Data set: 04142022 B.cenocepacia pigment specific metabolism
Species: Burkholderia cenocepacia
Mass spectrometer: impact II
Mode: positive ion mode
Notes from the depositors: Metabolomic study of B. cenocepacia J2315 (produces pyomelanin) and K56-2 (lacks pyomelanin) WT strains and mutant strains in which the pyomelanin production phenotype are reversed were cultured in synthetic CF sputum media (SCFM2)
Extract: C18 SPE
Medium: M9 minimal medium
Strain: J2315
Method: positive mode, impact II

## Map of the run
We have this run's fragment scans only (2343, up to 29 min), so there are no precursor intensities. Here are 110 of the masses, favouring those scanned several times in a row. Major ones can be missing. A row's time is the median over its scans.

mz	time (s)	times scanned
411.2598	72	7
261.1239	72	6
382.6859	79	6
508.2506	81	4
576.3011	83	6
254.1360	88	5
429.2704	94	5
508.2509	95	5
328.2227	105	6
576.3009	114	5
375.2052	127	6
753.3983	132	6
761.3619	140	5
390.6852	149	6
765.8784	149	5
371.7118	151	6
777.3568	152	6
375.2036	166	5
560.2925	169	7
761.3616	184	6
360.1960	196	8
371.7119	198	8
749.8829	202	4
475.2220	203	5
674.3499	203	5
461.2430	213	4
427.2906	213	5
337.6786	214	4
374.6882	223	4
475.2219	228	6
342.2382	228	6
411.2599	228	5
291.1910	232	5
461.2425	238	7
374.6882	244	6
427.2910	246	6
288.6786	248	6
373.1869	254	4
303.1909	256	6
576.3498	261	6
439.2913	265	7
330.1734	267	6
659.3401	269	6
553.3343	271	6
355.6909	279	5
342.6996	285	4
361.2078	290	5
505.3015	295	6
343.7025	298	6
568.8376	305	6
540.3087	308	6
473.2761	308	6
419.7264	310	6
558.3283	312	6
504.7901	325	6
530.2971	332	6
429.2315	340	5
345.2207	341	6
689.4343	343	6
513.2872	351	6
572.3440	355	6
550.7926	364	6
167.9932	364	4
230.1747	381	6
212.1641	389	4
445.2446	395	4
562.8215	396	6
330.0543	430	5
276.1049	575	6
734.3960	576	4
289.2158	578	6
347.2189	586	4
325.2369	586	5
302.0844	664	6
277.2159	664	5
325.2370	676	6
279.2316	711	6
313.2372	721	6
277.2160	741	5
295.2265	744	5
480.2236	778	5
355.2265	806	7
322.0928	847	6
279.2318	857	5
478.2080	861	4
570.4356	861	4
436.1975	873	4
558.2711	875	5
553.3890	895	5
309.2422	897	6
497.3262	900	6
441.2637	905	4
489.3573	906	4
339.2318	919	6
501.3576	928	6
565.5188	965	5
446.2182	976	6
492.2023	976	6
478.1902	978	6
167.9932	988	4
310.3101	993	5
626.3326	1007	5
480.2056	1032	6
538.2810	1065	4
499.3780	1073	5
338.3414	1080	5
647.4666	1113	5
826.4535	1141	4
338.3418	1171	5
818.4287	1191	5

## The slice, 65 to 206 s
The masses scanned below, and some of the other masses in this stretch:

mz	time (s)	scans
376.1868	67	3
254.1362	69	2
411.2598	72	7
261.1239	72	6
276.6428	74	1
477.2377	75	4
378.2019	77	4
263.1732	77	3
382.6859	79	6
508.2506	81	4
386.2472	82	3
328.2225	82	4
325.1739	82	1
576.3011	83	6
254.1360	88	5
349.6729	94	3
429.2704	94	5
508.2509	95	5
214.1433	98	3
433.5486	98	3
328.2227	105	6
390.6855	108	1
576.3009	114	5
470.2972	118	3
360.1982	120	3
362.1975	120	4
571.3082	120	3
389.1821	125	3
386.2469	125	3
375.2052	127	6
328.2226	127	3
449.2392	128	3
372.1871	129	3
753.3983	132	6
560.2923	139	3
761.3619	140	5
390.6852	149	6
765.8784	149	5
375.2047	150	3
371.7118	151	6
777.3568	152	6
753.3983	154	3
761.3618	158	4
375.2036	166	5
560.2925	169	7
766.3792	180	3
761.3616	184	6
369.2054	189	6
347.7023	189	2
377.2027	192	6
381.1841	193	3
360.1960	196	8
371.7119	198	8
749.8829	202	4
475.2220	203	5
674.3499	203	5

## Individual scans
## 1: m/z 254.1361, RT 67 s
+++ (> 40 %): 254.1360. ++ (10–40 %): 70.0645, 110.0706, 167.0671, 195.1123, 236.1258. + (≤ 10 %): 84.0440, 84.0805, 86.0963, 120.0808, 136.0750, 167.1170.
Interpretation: Likely formula C11H21NO4 ([M+Na]+, ion C11H21NNaO4+). Confidence 0.83.
Peak assignments: 254.1360 C11H21NNaO4+ (precursor) | 236.1258 C11H19NNaO3+ loss of H2O | 167.0671 C7H12NaO3+ loss of C4H9NO | 136.0750 C8H10NO+ | 120.0808 C8H10N+ | 86.0963 C5H12N+ | 84.0805 C5H10N+ | 84.0440 C4H6NO+ | 70.0645 C4H8N+

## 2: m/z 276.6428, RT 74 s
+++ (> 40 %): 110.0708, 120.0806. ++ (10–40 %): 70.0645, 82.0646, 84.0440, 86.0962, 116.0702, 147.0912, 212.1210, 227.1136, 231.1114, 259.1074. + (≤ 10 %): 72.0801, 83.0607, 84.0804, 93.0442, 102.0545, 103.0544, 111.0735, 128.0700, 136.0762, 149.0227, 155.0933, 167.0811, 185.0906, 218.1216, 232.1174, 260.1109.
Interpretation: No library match. No confident formula. Fragments with one fitting formula: 72.0801 C4H10N+, 70.0645 C4H8N+.

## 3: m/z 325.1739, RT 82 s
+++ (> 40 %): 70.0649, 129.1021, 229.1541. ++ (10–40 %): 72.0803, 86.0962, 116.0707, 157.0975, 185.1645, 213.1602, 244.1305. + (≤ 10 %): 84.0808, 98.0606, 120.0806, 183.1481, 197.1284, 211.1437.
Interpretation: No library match. No confident formula. Fragments with one fitting formula: 129.1021 C6H13N2O+, 120.0806 C8H10N+, 116.0707 C5H10NO2+, 86.0962 C5H12N+, 84.0808 C5H10N+, 72.0803 C4H10N+, 70.0649 C4H8N+.

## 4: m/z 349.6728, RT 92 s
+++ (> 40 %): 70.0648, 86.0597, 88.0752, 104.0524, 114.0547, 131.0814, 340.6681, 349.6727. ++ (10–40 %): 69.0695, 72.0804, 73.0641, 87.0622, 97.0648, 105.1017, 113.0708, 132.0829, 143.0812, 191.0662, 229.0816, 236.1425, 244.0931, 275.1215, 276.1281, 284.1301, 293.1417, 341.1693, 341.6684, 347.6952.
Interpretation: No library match. No confident formula. Fragments with one fitting formula: 143.0812 C6H11N2O2+, 131.0814 C5H11N2O2+, 114.0547 C5H8NO2+, 113.0708 C5H9N2O+, 105.1017 C4H13N2O+, 97.0648 C6H9O+, 88.0752 C4H10NO+, 86.0597 C4H8NO+, 72.0804 C4H10N+, 70.0648 C4H8N+, 69.0695 C5H9+.

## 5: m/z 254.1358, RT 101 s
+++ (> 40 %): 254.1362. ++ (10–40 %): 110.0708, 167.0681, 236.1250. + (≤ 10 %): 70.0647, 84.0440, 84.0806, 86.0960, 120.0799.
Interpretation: Likely formula C11H21NO4 ([M+Na]+, ion C11H21NNaO4+). Confidence 0.84.
Peak assignments: 254.1362 C11H21NNaO4+ (precursor) | 236.1250 C11H19NNaO3+ loss of H2O | 167.0681 C7H12NaO3+ loss of C4H9NO | 120.0799 C8H10N+ | 86.0960 C5H12N+ | 84.0806 C5H10N+ | 84.0440 C4H6NO+ | 70.0647 C4H8N+

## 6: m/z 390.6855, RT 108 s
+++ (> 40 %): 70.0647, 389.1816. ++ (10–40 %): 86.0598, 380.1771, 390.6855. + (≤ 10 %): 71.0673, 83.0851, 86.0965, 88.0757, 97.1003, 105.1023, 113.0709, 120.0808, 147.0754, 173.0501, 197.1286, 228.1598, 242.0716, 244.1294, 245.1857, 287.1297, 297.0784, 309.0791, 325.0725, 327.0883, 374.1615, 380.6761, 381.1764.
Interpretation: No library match. No confident formula. Fragments with one fitting formula: 120.0808 C8H10N+, 88.0757 C4H10NO+, 86.0965 C5H12N+, 86.0598 C4H8NO+, 70.0647 C4H8N+.

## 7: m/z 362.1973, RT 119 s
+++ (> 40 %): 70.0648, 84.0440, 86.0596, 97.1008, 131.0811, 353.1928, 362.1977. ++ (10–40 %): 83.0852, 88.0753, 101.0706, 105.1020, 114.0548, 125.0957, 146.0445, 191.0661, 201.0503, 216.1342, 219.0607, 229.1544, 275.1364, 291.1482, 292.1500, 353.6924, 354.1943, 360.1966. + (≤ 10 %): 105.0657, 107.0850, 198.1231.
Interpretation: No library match. No confident formula. Fragments with one fitting formula: 146.0445 C5H8NO4+, 131.0811 C5H11N2O2+, 125.0957 C8H13O+, 114.0548 C5H8NO2+, 107.0850 C8H11+, 105.1020 C4H13N2O+, 105.0657 C3H9N2O2+, 101.0706 C4H9N2O+, 97.1008 C7H13+, 88.0753 C4H10NO+, 86.0596 C4H8NO+, 84.0440 C4H6NO+, 83.0852 C6H11+, 70.0648 C4H8N+.

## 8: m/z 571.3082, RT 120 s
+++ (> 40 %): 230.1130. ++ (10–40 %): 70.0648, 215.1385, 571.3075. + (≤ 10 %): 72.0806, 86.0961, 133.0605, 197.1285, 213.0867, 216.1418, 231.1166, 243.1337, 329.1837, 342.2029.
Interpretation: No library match. No confident formula. Fragments with one fitting formula: 72.0806 C4H10N+, 70.0648 C4H8N+.

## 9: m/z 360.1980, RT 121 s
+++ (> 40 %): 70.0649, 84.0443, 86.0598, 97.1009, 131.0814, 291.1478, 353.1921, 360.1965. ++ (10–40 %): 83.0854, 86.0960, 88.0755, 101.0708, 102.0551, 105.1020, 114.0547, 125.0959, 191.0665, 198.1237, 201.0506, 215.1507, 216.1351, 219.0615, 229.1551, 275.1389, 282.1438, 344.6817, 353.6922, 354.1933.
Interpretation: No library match. No confident formula. Fragments with one fitting formula: 131.0814 C5H11N2O2+, 125.0959 C8H13O+, 114.0547 C5H8NO2+, 105.1020 C4H13N2O+, 102.0551 C4H8NO2+, 101.0708 C4H9N2O+, 97.1009 C7H13+, 88.0755 C4H10NO+, 86.0960 C5H12N+, 86.0598 C4H8NO+, 84.0443 C4H6NO+, 83.0854 C6H11+, 70.0649 C4H8N+.

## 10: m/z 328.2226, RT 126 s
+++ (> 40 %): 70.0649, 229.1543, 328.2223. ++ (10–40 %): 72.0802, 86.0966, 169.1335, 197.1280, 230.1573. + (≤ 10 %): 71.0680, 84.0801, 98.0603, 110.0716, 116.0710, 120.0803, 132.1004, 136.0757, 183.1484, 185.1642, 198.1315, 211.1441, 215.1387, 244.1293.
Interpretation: Tentatively Diprotin B, CC(C)CC(NC(=O)C1CCCN1C(=O)C(N)C(C)C)C(=O)O or a related isomer (C16H29N3O4, [M+H]+). Confidence 0.52.
Peak assignments: 328.2223 C16H30N3O4+ (precursor) | 244.1293 C10H18N3O4+ loss of C6H12 | 229.1543 C11H21N2O3+ loss of C5H9NO | 215.1387 C10H19N2O3+ | 211.1441 C11H19N2O2+ | 197.1280 C10H17N2O2+ | 169.1335 C9H17N2O+ | 86.0966 C5H12N+ | 72.0802 C4H10N+ | 70.0649 C4H8N+
Chance of each structure for C16H29N3O4 [M+H]+: Diprotin B, CC(C)CC(NC(=O)C1CCCN1C(=O)C(N)C(C)C)C(=O)O (30%) | CCC(C)C(NC(=O)C1CCCN1C(=O)C(N)C(C)C)C(=O)O (11%) | none of these (59%)

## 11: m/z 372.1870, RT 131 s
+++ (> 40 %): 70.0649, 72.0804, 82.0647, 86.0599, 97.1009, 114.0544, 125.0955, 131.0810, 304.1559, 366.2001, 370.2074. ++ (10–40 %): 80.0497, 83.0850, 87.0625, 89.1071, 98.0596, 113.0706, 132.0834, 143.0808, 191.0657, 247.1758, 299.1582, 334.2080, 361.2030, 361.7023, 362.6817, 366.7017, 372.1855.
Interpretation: Appears at about the same time as scan 10, and the two masses fit one molecule, C16H29N3O4, as [M+H]+ there and [M+2Na-H]+ here. Going by this scan only: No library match. No confident formula. Fragments with one fitting formula: 143.0808 C6H11N2O2+, 131.0810 C5H11N2O2+, 125.0955 C8H13O+, 114.0544 C5H8NO2+, 113.0706 C5H9N2O+, 98.0596 C5H8NO+, 97.1009 C7H13+, 89.1071 C4H13N2+, 86.0599 C4H8NO+, 83.0850 C6H11+, 82.0647 C5H8N+, 80.0497 C5H6N+, 72.0804 C4H10N+, 70.0649 C4H8N+.

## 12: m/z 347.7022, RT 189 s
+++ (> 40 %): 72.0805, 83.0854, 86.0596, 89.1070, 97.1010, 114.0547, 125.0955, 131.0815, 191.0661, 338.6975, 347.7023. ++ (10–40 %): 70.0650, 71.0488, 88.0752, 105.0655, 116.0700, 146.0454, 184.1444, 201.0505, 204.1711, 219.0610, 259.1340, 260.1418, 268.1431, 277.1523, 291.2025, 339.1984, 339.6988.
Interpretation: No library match. No confident formula. Fragments with one fitting formula: 146.0454 C6H4N5+, 131.0815 C5H11N2O2+, 125.0955 C8H13O+, 116.0700 C5H10NO2+, 114.0547 C5H8NO2+, 105.0655 C3H9N2O2+, 97.1010 C7H13+, 89.1070 C4H13N2+, 88.0752 C4H10NO+, 86.0596 C4H8NO+, 83.0854 C6H11+, 72.0805 C4H10N+, 71.0488 C4H7O+, 70.0650 C4H8N+.

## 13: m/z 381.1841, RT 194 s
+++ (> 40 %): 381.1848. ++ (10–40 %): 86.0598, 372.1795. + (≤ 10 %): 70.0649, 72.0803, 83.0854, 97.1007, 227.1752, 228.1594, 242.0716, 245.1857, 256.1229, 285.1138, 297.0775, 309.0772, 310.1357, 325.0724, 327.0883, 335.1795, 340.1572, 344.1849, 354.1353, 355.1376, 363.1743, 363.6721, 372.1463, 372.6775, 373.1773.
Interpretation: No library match. No confident formula. Neutral losses: H2O to 363.1743. Fragments with one fitting formula: 97.1007 C7H13+, 86.0598 C4H8NO+, 83.0854 C6H11+, 72.0803 C4H10N+, 70.0649 C4H8N+.

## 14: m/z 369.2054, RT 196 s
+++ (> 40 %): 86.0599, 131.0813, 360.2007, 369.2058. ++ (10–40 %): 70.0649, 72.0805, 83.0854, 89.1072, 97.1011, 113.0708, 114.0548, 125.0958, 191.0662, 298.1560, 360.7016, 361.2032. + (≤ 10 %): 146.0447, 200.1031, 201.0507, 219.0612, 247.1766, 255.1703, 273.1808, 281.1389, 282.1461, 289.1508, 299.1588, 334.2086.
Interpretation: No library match. No confident formula. Fragments with one fitting formula: 146.0447 C5H8NO4+, 131.0813 C5H11N2O2+, 125.0958 C8H13O+, 114.0548 C5H8NO2+, 113.0708 C5H9N2O+, 97.1011 C7H13+, 89.1072 C4H13N2+, 86.0599 C4H8NO+, 83.0854 C6H11+, 72.0805 C4H10N+, 70.0649 C4H8N+.

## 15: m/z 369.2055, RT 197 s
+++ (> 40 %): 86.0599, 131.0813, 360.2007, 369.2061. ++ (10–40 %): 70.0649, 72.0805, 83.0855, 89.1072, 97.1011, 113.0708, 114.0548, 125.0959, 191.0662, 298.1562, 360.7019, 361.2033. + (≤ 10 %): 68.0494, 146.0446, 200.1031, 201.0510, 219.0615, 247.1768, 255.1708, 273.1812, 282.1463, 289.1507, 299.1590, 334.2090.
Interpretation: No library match. No confident formula. Fragments with one fitting formula: 146.0446 C5H8NO4+, 131.0813 C5H11N2O2+, 125.0959 C8H13O+, 114.0548 C5H8NO2+, 113.0708 C5H9N2O+, 97.1011 C7H13+, 89.1072 C4H13N2+, 86.0599 C4H8NO+, 83.0855 C6H11+, 72.0805 C4H10N+, 70.0649 C4H8N+, 68.0494 C4H6N+.

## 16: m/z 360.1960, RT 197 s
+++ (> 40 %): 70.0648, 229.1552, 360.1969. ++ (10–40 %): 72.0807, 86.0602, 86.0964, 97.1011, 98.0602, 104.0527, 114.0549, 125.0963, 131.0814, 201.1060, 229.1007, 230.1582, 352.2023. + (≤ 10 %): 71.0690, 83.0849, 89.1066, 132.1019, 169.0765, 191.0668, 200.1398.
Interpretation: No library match. No confident formula. Fragments with one fitting formula: 131.0814 C5H11N2O2+, 125.0963 C8H13O+, 114.0549 C5H8NO2+, 98.0602 C5H8NO+, 97.1011 C7H13+, 86.0964 C5H12N+, 86.0602 C4H8NO+, 83.0849 C6H11+, 72.0807 C4H10N+, 70.0648 C4H8N+.

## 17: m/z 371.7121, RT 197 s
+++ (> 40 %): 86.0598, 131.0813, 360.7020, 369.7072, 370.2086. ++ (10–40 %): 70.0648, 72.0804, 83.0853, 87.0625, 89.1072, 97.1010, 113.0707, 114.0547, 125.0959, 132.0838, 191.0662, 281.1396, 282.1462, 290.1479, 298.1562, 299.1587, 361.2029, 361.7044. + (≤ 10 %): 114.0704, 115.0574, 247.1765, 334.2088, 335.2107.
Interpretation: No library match. No confident formula. Fragments with one fitting formula: 131.0813 C5H11N2O2+, 125.0959 C8H13O+, 114.0547 C5H8NO2+, 113.0707 C5H9N2O+, 97.1010 C7H13+, 89.1072 C4H13N2+, 86.0598 C4H8NO+, 83.0853 C6H11+, 72.0804 C4H10N+, 70.0648 C4H8N+.

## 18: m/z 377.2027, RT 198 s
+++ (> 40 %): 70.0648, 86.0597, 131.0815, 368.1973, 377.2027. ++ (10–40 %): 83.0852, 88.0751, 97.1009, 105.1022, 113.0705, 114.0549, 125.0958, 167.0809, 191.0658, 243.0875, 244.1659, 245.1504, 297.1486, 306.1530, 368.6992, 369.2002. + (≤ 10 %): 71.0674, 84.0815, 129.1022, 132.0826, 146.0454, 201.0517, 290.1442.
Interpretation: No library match. Formula candidates: C15H29N4O7+, score 0.09. Fragments with one fitting formula: 167.0809 C8H11N2O2+, 131.0815 C5H11N2O2+, 129.1022 C6H13N2O+, 125.0958 C8H13O+, 114.0549 C5H8NO2+, 113.0705 C5H9N2O+, 105.1022 C4H13N2O+, 97.1009 C7H13+, 88.0751 C4H10NO+, 86.0597 C4H8NO+, 83.0852 C6H11+, 70.0648 C4H8N+.

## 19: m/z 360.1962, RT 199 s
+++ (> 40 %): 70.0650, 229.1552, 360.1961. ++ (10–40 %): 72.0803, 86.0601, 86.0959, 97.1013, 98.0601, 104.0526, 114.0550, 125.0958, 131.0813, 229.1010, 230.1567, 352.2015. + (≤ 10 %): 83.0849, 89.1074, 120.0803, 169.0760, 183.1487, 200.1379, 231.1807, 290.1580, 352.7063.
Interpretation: Likely formula C16H29N3O4S ([M+H]+, ion C16H30N3O4S+). Confidence 0.98.
Peak assignments: 360.1961 C16H30N3O4S+ (precursor) | 200.1379 C9H18N3O2+ | 183.1487 C10H19N2O+ | 169.0760 C11H9N2+ | 131.0813 C5H11N2O2+ | 125.0958 C8H13O+ | 120.0803 C8H10N+ | 114.0550 C5H8NO2+ | 104.0526 C4H10NS+ | 98.0601 C5H8NO+ | 97.1013 C7H13+ | 89.1074 C4H13N2+ | 86.0959 C5H12N+ | 86.0601 C4H8NO+ | 83.0849 C6H11+ | 72.0803 C4H10N+ | 70.0650 C4H8N+
Chance of each structure for C16H29N3O4S [M+H]+: Met-Pro-Ile, CCC(C)C(NC(=O)C1CCCN1C(=O)C(N)CCSC)C(=O)O (17%) | Met-Pro-Leu, CSCCC(N)C(=O)N1CCCC1C(=O)NC(CC(C)C)C(=O)O (8%) | none of these (75%)

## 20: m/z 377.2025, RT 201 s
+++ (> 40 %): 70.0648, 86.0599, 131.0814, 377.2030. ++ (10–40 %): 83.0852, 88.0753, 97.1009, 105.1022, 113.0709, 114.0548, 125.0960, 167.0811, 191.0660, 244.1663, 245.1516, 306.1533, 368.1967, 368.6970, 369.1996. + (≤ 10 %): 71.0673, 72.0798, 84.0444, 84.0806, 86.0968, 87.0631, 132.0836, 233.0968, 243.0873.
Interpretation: Ion formula probably C15H29N4O7+. The call may need more than this one scan. Confidence 0.61.
Peak assignments: 377.2030 C15H29N4O7+ (precursor) | 306.1533 C13H24NO7+ loss of C2H5N3 | 245.1516 C14H19N3O+• | 191.0660 C6H11N2O5+ | 167.0811 C8H11N2O2+ | 131.0814 C5H11N2O2+ | 125.0960 C8H13O+ | 114.0548 C5H8NO2+ | 113.0709 C5H9N2O+ | 105.1022 C4H13N2O+ | 97.1009 C7H13+ | 88.0753 C4H10NO+ | 86.0968 C5H12N+ | 86.0599 C4H8NO+ | 84.0806 C5H10N+ | 84.0444 C4H6NO+ | 83.0852 C6H11+ | 72.0798 C4H10N+ | 70.0648 C4H8N+

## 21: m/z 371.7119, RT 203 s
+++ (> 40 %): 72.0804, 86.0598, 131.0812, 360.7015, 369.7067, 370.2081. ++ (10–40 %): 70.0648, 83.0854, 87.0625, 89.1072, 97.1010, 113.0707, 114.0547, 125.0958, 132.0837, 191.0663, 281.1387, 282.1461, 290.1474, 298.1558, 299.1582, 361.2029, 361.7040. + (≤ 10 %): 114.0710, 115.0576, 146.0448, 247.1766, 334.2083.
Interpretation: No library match. No confident formula. Fragments with one fitting formula: 146.0448 C5H8NO4+, 131.0812 C5H11N2O2+, 125.0958 C8H13O+, 114.0547 C5H8NO2+, 113.0707 C5H9N2O+, 97.1010 C7H13+, 89.1072 C4H13N2+, 86.0598 C4H8NO+, 83.0854 C6H11+, 72.0804 C4H10N+, 70.0648 C4H8N+.

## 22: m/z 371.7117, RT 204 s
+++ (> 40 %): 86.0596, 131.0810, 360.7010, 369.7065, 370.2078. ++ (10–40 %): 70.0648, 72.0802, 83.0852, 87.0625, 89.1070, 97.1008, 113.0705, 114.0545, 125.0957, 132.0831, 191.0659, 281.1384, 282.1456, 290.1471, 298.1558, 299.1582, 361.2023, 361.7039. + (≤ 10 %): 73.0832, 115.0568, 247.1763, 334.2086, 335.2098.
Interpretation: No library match. No confident formula. Fragments with one fitting formula: 131.0810 C5H11N2O2+, 125.0957 C8H13O+, 114.0545 C5H8NO2+, 113.0705 C5H9N2O+, 97.1008 C7H13+, 89.1070 C4H13N2+, 86.0596 C4H8NO+, 83.0852 C6H11+, 72.0802 C4H10N+, 70.0648 C4H8N+.

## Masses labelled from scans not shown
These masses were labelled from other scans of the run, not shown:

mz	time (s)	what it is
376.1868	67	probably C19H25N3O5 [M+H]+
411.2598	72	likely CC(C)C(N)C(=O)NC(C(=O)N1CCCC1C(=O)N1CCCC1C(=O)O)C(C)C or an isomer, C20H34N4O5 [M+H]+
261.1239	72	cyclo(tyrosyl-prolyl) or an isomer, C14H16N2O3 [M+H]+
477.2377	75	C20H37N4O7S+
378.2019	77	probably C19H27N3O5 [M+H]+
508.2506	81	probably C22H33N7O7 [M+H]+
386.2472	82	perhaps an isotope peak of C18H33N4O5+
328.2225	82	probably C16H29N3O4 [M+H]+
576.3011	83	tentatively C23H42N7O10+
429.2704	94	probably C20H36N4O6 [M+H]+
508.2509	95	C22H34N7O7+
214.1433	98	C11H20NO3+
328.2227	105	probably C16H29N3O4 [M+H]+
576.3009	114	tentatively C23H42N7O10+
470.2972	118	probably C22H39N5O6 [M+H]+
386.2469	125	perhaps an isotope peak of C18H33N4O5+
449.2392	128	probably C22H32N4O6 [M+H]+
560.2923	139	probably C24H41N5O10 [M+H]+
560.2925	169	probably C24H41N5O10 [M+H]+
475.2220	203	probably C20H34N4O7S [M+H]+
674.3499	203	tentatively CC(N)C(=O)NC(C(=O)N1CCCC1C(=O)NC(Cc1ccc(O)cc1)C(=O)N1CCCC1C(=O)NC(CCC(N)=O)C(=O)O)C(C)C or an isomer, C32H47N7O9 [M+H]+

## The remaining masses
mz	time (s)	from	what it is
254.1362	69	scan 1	probably C11H21NO4 [M+Na]+
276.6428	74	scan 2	unknown
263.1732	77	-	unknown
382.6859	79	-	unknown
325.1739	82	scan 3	unknown
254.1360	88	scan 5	probably C11H21NO4 [M+Na]+
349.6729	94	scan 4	unknown
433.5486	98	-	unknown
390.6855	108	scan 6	unknown
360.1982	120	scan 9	unknown
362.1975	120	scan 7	unknown
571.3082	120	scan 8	unknown
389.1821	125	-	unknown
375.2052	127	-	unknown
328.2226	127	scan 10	tentatively Diprotin B or an isomer, C16H29N3O4 [M+H]+
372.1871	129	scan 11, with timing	probably [M+2Na-H]+ of the molecule that gives 328.2226 (tentatively Diprotin B or an isomer)
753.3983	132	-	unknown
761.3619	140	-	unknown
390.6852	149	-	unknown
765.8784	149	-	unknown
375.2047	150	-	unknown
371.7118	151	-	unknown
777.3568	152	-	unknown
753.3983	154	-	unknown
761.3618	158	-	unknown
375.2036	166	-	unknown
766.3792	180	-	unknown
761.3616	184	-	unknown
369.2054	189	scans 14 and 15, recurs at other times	unknown (perhaps background, or a peak's tail)
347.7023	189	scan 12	unknown
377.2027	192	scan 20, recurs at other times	tentatively C15H29N4O7+ (perhaps background, or a peak's tail)
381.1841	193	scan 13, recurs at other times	unknown (perhaps background, or a peak's tail)
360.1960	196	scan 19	probably C16H29N3O4S [M+H]+
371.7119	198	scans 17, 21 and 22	unknown
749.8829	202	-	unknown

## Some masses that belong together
- At 127 s, 2 masses probably come from one molecule, tentatively Diprotin B or an isomer (C16H29N3O4): 328.2226 [M+H]+ and 372.1871 [M+2Na-H]+.